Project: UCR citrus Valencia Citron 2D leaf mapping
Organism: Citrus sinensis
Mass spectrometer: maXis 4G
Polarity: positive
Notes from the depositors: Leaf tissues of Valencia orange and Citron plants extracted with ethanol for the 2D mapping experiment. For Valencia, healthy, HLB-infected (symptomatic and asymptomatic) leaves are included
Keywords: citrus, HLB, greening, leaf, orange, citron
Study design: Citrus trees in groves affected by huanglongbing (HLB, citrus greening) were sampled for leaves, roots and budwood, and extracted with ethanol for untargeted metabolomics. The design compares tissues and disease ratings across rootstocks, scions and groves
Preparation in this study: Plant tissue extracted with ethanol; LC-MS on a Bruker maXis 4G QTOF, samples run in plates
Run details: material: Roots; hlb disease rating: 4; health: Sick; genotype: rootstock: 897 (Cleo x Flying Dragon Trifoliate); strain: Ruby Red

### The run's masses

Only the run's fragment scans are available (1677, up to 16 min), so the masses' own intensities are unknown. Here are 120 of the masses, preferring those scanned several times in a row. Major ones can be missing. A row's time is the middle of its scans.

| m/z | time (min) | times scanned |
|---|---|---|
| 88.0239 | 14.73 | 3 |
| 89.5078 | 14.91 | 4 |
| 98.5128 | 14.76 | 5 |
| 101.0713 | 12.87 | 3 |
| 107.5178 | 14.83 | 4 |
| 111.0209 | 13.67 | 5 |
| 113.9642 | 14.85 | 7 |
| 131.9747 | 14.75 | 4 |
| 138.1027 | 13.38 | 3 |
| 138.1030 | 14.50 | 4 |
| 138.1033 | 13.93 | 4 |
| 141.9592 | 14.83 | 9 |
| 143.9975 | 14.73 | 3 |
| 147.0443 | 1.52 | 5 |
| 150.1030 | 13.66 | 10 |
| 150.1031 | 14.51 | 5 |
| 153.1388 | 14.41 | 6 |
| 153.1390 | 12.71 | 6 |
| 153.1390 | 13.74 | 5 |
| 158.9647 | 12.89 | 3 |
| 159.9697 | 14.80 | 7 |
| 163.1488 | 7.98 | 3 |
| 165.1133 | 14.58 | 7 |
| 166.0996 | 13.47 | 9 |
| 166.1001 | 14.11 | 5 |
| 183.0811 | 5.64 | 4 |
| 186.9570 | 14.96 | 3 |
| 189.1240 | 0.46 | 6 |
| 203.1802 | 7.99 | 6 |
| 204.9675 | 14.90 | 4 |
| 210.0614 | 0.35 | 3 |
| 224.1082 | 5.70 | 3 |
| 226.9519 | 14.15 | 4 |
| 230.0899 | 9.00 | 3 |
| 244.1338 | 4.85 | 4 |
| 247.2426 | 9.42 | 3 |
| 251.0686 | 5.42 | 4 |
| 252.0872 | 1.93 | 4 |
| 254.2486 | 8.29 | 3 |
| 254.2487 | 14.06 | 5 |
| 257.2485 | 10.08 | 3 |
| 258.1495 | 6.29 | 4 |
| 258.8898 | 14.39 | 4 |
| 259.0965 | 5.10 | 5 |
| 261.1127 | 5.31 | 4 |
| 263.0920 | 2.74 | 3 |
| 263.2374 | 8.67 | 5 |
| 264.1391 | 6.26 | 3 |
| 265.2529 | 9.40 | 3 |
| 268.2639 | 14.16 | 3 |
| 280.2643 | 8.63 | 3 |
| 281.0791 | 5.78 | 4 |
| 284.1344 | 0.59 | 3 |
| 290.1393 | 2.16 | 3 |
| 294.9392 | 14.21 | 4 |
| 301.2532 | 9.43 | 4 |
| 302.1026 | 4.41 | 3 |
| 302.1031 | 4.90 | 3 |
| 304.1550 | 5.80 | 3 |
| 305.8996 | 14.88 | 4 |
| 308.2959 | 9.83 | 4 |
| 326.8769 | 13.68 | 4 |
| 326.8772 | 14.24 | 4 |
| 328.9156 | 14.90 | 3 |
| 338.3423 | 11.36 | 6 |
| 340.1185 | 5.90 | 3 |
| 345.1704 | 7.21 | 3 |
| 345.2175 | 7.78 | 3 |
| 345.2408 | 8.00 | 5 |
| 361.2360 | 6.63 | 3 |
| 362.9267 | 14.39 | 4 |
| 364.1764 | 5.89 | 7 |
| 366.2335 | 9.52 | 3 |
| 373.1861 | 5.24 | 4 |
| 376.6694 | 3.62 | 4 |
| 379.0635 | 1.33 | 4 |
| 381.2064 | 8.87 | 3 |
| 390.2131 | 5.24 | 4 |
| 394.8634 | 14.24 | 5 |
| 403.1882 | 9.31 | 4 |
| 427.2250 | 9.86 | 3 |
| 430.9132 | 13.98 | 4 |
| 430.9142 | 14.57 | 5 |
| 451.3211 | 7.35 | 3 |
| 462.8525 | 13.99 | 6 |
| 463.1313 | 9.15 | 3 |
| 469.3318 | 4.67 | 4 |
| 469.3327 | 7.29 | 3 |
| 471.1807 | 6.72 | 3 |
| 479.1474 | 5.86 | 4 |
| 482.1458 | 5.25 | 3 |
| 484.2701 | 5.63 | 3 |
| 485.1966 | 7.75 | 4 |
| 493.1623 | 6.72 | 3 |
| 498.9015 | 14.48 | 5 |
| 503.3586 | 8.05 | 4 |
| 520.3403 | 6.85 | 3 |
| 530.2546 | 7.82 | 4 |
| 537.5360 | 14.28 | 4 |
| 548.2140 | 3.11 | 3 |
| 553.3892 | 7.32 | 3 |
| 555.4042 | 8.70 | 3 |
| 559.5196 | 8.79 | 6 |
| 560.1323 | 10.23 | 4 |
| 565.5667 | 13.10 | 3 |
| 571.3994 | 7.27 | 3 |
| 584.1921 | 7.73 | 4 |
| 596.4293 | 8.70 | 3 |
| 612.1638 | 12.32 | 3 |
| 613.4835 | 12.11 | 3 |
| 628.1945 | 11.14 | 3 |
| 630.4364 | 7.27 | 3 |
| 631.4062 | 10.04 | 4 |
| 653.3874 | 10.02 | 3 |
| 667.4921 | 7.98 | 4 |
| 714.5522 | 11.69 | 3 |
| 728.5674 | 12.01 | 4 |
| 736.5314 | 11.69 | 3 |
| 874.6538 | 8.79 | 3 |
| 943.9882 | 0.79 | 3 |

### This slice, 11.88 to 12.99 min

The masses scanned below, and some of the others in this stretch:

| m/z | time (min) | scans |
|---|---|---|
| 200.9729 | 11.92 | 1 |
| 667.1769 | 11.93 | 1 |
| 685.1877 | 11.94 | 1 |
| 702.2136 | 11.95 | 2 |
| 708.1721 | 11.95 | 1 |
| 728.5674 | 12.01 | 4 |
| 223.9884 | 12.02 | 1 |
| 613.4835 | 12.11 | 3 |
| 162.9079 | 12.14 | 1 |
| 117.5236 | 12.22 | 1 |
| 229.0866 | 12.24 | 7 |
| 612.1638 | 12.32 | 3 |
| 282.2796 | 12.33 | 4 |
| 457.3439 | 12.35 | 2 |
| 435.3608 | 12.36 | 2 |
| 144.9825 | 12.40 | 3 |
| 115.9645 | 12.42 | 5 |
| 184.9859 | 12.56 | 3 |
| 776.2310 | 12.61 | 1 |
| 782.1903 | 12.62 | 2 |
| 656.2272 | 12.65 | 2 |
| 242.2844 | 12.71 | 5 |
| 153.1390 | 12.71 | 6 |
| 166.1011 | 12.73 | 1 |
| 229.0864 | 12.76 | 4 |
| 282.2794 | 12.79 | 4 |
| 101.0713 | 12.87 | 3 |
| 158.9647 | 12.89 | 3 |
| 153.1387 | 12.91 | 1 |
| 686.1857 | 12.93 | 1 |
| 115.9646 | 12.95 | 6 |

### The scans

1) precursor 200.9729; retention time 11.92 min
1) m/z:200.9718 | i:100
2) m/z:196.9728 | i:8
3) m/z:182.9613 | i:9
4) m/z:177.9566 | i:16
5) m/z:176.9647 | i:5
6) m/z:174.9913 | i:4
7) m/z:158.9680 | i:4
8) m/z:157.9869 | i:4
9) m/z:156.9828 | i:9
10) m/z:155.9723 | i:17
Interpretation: Neutral losses: H2O to 182.9613, CO2 to 156.9828. Formula: undetermined. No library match.

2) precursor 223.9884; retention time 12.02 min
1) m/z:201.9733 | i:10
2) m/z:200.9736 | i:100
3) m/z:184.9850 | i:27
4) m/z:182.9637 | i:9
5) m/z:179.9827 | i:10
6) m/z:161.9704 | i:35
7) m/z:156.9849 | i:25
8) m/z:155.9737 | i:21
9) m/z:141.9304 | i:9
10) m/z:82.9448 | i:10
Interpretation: Reads as inorganic or metal-containing ion. A better scan would help confirm this. Estimated probability 0.78.

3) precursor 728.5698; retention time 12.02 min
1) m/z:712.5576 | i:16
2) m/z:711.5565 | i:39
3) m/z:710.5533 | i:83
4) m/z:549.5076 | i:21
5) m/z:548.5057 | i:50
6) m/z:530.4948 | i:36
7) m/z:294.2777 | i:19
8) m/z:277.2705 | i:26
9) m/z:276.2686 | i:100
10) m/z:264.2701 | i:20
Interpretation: [M+H]+ of HexCer 35:2;O3, C41H77NO9. Estimated probability 0.94.
Fragment ions:
264.2701 = C18H34N+
276.2686 = C19H34N+
294.2777 = C19H36NO+
530.4948 = C35H64NO2+
548.5057 = C35H66NO3+
710.5533 = C41H76NO8+ (loss of H2O)

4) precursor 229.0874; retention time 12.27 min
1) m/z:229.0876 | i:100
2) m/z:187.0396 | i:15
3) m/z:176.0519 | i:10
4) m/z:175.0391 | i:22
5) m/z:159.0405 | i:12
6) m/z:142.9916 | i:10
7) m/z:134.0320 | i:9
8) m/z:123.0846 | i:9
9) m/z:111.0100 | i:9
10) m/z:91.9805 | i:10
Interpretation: Ion formula C14H13O3+; adduct and structure open. A better scan would help confirm this.

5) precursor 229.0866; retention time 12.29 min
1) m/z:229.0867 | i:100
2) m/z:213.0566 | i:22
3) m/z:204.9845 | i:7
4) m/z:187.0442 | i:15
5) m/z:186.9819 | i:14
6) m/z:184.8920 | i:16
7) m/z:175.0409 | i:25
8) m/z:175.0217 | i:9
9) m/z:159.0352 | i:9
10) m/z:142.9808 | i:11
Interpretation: Ion formula C14H13O3+; adduct and structure open. A better scan would help confirm this.

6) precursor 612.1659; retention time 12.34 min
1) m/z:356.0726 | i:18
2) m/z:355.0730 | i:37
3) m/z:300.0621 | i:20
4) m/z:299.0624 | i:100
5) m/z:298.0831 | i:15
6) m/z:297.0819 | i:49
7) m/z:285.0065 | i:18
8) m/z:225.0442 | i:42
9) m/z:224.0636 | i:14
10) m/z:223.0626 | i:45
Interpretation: Reads as siloxane background ion. Estimated probability 0.95.

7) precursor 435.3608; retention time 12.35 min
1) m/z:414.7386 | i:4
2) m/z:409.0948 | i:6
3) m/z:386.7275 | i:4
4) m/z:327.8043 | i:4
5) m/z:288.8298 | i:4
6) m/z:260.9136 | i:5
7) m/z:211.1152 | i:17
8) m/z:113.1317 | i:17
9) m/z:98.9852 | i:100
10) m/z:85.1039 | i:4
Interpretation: Tentatively Tris(2-ethylhexyl)phosphate, CCCCC(CC)COP(=O)(OCC(CC)CCCC)OCC(CC)CCCC or a related isomer (C24H51O4P, [M+H]+). Estimated probability 0.65.
Fragment ions:
98.9852 = H4O4P+
113.1317 = C8H17+
Candidates for C24H51O4P [M+H]+, with the chance of each:
Tris(2-ethylhexyl)phosphate, CCCCC(CC)COP(=O)(OCC(CC)CCCC)OCC(CC)CCCC (0.43)
trioctyl phosphate, CCCCCCCCOP(=O)(OCCCCCCCC)OCCCCCCCC (0.05)
didodecyl hydrogen phosphate, CCCCCCCCCCCCOP(=O)(O)OCCCCCCCCCCCC (0.03)
something else (0.49)

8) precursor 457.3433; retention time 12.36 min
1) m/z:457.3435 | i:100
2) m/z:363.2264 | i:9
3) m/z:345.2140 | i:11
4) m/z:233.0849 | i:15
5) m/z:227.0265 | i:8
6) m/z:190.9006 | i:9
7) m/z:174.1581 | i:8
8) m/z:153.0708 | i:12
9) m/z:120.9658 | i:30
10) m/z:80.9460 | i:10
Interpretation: Appears at about the same time as scan 7, and together they fit one molecule, C24H51O4P, as [M+H]+ there and [M+Na]+ here. That would make the ion C24H51NaO4P+.

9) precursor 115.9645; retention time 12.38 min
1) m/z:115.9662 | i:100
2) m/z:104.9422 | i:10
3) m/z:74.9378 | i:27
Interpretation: Reads as inorganic or metal-containing ion. A better scan would help confirm this. Estimated probability 0.78.

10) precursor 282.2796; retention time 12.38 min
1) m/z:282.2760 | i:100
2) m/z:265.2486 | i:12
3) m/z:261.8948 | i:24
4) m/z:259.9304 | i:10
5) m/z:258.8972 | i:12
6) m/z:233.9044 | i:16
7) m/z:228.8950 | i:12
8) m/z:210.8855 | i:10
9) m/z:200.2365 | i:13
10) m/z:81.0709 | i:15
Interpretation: Best ion formula, uncertain: C18H36NO+. A better scan would help confirm this.

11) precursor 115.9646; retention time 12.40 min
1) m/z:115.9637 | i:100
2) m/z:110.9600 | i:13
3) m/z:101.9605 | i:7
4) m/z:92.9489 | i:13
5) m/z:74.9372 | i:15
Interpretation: Reads as inorganic or metal-containing ion. Estimated probability 0.80.

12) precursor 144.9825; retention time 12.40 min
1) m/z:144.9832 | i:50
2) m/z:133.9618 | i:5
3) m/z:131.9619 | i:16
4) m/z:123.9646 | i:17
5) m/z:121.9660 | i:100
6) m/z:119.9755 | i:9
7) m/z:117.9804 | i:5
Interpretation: Reads as inorganic or metal-containing ion. Estimated probability 0.80.

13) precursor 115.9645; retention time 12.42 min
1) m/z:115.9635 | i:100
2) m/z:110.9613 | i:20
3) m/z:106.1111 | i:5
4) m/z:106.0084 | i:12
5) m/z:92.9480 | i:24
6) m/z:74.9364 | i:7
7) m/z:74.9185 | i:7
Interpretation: Reads as nickel adduct ion (NiC2H4NO+). Estimated probability 0.61.

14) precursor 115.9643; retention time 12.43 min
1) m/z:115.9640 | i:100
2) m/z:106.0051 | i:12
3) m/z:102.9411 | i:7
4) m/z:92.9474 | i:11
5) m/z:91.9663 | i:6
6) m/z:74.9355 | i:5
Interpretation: Reads as inorganic or metal-containing ion. A better scan would help confirm this. Estimated probability 0.76.

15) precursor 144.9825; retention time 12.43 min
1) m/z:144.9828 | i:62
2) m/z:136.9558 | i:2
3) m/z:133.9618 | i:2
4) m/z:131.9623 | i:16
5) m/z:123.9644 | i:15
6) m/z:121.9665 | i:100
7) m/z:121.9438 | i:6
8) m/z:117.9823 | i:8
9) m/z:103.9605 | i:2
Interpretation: Reads as inorganic or metal-containing ion. Estimated probability 0.80.

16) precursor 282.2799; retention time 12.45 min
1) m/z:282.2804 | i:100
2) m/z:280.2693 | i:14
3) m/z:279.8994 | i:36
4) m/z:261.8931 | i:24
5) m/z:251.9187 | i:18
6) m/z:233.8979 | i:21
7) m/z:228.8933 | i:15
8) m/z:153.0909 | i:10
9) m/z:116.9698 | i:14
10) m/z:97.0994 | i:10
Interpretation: Best ion formula, uncertain: C18H36NO+. A better scan would help confirm this. Much of the strong signal is not assigned to this ion.

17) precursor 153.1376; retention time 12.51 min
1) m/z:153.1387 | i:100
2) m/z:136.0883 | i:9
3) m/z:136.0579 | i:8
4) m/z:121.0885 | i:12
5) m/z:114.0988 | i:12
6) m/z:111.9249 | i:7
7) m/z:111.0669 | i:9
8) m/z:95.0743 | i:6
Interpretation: Best ion formula, uncertain: C9H17N2+. A better scan would help confirm this.

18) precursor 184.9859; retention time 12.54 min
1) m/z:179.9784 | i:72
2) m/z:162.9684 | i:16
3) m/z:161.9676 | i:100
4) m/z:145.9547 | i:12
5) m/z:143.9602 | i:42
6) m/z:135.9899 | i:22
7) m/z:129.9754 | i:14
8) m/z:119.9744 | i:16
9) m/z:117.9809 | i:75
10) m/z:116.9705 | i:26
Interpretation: Reads as inorganic or metal-containing ion. Estimated probability 0.80.

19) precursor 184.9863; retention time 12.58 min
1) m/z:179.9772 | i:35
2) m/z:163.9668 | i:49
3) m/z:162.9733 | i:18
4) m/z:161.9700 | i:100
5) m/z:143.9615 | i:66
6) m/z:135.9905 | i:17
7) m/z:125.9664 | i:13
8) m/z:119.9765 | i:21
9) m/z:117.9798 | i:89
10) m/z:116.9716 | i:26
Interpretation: Reads as inorganic or metal-containing ion. Estimated probability 0.80.

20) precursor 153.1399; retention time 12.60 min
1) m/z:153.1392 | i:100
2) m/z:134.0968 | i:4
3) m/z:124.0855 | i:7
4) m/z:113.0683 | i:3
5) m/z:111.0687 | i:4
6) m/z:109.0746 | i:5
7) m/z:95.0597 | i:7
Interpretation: Best ion formula, uncertain: C9H17N2+. A better scan would help confirm this.

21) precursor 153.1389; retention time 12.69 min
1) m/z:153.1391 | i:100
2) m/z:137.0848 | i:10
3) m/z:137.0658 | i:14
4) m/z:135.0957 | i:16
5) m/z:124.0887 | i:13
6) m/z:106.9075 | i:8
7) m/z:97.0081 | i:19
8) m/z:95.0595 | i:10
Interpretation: Best ion formula, uncertain: C9H17N2+. A better scan would help confirm this.

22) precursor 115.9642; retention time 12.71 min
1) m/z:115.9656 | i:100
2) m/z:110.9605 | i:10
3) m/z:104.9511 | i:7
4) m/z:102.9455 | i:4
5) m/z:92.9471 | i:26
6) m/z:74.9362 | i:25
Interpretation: Reads as inorganic or metal-containing ion. Estimated probability 0.80.

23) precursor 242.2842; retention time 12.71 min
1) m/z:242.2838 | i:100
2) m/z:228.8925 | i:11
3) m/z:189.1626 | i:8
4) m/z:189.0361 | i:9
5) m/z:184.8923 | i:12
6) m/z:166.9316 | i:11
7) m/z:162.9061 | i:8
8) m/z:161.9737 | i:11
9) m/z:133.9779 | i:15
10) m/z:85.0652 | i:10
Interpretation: Best ion formula, uncertain: C16H36N+.

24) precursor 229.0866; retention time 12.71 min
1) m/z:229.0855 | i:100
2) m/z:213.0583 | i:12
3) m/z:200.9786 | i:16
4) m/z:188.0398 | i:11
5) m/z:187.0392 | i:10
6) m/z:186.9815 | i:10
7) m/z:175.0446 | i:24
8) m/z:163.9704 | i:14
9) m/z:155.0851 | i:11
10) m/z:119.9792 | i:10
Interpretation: Ion formula C14H13O3+; adduct and structure open. A better scan would help confirm this.

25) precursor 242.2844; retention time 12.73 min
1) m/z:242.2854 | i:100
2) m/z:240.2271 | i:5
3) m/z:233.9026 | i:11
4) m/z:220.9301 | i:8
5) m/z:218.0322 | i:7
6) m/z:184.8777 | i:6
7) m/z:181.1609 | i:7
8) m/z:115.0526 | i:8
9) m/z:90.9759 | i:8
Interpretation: Best ion formula, uncertain: C16H36N+.

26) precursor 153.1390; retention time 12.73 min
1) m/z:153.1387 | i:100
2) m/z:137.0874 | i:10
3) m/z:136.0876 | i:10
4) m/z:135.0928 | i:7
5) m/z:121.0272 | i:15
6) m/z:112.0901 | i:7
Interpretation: Best ion formula, uncertain: C9H17N2+.

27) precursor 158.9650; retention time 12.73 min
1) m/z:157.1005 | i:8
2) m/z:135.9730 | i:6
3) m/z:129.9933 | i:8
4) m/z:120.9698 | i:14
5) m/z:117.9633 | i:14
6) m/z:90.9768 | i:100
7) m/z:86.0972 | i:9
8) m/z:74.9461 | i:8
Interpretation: Reads as salt cluster ion. Estimated probability 0.80.

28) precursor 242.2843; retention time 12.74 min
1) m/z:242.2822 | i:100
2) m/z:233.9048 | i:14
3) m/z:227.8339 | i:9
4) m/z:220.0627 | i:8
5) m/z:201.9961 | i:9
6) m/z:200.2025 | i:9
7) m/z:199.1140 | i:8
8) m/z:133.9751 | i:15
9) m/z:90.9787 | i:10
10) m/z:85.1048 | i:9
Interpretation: Best ion formula, uncertain: C16H36N+.

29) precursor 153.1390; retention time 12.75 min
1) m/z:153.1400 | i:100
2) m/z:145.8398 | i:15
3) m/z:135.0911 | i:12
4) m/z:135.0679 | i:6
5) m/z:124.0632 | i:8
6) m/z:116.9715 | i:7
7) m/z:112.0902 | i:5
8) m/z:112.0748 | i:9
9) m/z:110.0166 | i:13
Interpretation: Best ion formula, uncertain: C9H17N2+. A better scan would help confirm this.

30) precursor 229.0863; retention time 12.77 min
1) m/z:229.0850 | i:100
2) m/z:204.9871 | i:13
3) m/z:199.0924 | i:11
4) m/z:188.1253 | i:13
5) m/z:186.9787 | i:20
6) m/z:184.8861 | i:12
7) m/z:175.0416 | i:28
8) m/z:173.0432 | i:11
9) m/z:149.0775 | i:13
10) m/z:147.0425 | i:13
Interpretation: Best ion formula, uncertain: C14H13O3+.

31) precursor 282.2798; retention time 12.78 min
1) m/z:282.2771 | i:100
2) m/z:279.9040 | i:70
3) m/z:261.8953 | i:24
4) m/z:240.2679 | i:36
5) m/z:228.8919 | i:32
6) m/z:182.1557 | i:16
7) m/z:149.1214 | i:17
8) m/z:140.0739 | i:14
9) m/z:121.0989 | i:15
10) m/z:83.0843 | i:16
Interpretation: Best ion formula, uncertain: C18H36NO+. Much of the strong signal is not assigned to this ion.

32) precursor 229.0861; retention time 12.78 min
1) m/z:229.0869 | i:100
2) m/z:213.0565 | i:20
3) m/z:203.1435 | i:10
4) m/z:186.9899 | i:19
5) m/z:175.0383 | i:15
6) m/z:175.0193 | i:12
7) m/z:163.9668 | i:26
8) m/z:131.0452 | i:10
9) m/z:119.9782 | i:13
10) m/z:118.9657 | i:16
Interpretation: Best ion formula, uncertain: C14H13O3+.

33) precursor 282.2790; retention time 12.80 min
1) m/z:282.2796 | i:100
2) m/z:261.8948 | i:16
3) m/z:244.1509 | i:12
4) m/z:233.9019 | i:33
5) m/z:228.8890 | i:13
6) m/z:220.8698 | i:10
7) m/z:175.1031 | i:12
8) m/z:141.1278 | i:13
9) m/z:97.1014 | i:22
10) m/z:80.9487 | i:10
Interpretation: Best ion formula, uncertain: C18H36NO+.

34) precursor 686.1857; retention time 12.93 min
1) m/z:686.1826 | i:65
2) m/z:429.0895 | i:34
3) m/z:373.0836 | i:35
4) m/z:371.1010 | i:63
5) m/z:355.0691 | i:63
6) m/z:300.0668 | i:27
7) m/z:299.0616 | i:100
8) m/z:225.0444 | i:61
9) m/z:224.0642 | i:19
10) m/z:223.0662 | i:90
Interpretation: Reads as siloxane background ion. Estimated probability 0.95.

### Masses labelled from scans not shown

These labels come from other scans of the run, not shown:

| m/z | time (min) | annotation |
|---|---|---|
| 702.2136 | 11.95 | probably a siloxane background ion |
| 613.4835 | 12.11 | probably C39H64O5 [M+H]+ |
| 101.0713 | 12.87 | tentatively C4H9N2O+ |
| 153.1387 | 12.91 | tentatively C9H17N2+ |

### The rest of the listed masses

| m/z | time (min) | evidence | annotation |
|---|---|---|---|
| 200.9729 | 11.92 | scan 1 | unknown |
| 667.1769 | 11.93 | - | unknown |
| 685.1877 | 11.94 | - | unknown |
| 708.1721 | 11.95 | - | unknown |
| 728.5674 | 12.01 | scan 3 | HexCer 35:2;O3, C41H77NO9 [M+H]+ |
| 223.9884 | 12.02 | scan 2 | probably an inorganic or metal-containing ion |
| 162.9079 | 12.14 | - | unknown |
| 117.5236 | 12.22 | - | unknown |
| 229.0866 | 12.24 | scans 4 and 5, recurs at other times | probably C14H13O3+ (perhaps background, or a peak's tail) |
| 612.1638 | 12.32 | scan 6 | probably a siloxane background ion |
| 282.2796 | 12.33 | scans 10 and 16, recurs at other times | tentatively C18H36NO+ (perhaps background, or a peak's tail) |
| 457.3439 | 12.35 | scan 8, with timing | probably [M+Na]+ of the molecule that gives 435.3608 (tentatively Tris(2-ethylhexyl)phosphate or an isomer), usually a lab contaminant |
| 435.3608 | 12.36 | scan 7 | tentatively Tris(2-ethylhexyl)phosphate or an isomer, C24H51O4P [M+H]+, usually a lab contaminant |
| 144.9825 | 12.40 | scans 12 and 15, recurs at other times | probably an inorganic or metal-containing ion (perhaps background, or a peak's tail) |
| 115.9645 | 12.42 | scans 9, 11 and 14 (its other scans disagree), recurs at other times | probably an inorganic or metal-containing ion (perhaps background, or a peak's tail) |
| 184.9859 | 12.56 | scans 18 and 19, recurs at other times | probably an inorganic or metal-containing ion (perhaps background, or a peak's tail) |
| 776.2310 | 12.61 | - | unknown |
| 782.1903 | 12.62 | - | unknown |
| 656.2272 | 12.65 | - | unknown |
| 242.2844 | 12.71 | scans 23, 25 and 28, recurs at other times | tentatively C16H36N+ (perhaps background, or a peak's tail) |
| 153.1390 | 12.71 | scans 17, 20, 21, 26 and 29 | tentatively C9H17N2+ |
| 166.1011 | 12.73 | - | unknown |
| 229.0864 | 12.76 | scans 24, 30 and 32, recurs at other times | probably C14H13O3+ (perhaps background, or a peak's tail) |
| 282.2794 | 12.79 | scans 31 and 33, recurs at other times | tentatively C18H36NO+ (the spectrum may be mixed) (perhaps background, or a peak's tail) |
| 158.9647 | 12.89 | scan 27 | probably a salt cluster ion |
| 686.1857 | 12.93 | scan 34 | probably a siloxane background ion |
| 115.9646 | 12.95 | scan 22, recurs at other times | probably an inorganic or metal-containing ion (perhaps background, or a peak's tail) |

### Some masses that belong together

- At 12.36 min, 2 masses probably come from one molecule, tentatively Tris(2-ethylhexyl)phosphate or an isomer (C24H51O4P), usually a lab contaminant: 435.3608 [M+H]+ and 457.3439 [M+Na]+.